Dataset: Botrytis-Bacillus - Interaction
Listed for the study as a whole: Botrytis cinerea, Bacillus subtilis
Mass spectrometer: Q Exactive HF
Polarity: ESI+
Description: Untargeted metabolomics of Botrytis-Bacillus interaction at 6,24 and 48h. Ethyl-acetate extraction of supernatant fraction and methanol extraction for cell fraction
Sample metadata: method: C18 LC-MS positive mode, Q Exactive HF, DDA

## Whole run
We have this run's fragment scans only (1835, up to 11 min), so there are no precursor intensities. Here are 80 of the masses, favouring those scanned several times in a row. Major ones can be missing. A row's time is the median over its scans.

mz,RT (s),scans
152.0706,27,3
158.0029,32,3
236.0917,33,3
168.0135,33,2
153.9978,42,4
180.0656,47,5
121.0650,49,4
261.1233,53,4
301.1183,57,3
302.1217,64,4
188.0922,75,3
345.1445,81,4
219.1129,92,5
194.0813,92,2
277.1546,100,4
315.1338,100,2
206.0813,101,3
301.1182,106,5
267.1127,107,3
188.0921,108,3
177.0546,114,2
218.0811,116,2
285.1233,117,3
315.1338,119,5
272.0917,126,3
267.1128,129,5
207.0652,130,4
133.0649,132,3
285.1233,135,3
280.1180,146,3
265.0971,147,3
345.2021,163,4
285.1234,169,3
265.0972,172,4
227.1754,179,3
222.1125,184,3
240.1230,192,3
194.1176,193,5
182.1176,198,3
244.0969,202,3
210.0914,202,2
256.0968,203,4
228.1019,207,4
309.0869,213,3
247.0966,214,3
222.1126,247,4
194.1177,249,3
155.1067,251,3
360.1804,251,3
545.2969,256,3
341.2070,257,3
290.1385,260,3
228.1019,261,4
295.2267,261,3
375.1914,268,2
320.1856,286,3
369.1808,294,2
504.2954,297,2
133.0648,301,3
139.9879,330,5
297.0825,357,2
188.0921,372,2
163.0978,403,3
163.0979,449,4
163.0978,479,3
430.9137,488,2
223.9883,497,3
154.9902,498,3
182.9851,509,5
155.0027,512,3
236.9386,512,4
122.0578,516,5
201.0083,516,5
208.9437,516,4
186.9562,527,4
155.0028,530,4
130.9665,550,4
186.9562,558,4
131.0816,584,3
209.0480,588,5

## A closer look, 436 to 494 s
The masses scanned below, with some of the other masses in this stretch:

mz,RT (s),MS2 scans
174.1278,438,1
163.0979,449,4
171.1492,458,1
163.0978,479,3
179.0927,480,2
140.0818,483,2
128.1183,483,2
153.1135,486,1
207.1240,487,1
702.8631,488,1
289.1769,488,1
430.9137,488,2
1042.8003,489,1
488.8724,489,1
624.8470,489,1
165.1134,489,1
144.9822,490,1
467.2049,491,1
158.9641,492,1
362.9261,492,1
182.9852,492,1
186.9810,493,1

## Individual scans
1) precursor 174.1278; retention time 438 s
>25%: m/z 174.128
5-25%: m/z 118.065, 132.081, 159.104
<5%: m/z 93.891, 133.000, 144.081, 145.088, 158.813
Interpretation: Precursor loses C3H6 to 132.081, C4H8 to 118.065. Assigned ions: 132.081 C9H10N+, 118.065 C8H8N+. [M+H]+ of C12H15N, probably 2,2,4-Trimethyl-1,2-dihydroquinoline, CC1=CC(C)(C)Nc2ccccc21. Class: Quinolines and derivatives.
Chance of each structure for C12H15N [M+H]+: 0.84 2,2,4-Trimethyl-1,2-dihydroquinoline, CC1=CC(C)(C)Nc2ccccc21 | 0.16 not listed

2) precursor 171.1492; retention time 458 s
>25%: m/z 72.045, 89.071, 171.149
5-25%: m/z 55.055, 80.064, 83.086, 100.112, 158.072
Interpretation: Assigned product ions: 100.112 C6H14N+, 89.071 C3H9N2O+, 83.086 C6H11+, 72.045 C3H6NO+, 55.055 C4H7+. Likely formula C9H18N2O ([M+H]+, ion C9H19N2O+).
Chance of each structure for C9H18N2O [M+H]+: 0.28 3-Cyclohexyl-1,1-dimethylurea, CN(C)C(=O)NC1CCCCC1 | 0.72 not listed

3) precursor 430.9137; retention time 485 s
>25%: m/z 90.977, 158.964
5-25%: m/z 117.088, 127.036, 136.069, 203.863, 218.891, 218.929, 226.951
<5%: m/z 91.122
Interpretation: Reads as salt cluster ion.

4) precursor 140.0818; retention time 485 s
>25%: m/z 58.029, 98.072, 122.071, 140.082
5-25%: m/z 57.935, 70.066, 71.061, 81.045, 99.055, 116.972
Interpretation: Precursor loses H2O to 122.071, C2H2O to 98.072. Likely formula C6H9N3O ([M+H]+, ion C6H10N3O+).

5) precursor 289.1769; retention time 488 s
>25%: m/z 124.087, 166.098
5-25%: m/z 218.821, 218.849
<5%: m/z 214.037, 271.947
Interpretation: Likely formula C14H20N6O ([M+H]+, ion C14H21N6O+). This scan alone may not settle the call.

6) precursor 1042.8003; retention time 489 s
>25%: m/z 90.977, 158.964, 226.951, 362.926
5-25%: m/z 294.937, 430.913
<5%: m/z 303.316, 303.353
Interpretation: Reads as salt cluster ion.

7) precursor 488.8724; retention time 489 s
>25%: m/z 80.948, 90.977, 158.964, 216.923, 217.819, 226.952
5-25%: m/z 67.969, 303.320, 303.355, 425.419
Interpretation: Reads as inorganic or metal-containing ion.

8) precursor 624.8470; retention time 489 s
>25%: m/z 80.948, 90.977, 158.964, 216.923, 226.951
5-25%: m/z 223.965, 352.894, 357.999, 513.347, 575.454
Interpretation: Reads as inorganic or metal-containing ion.

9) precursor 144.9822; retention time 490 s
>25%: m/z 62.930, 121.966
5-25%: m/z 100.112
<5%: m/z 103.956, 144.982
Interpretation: Reads as inorganic or metal-containing ion.

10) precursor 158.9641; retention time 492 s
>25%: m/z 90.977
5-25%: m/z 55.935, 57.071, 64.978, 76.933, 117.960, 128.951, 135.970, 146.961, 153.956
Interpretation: Reads as salt cluster ion.

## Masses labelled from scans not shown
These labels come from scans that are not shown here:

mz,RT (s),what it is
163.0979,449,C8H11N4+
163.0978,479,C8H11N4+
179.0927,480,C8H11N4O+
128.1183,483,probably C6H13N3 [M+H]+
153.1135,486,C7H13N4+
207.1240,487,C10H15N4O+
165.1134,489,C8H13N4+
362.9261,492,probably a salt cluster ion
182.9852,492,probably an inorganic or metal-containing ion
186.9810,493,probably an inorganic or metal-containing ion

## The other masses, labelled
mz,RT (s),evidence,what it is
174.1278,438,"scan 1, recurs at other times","likely 2,2,4-Trimethyl-1,2-dihydroquinoline, C12H15N [M+H]+, usually a lab contaminant (perhaps background, or a peak's tail)"
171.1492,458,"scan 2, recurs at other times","probably C9H18N2O [M+H]+ (perhaps background, or a peak's tail)"
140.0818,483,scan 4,probably C6H9N3O [M+H]+
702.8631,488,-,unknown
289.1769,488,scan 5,probably C14H20N6O [M+H]+
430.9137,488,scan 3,probably a salt cluster ion
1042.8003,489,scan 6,probably a salt cluster ion
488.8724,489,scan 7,probably an inorganic or metal-containing ion
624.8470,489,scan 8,probably an inorganic or metal-containing ion
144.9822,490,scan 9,probably an inorganic or metal-containing ion
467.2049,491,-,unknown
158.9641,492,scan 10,probably a salt cluster ion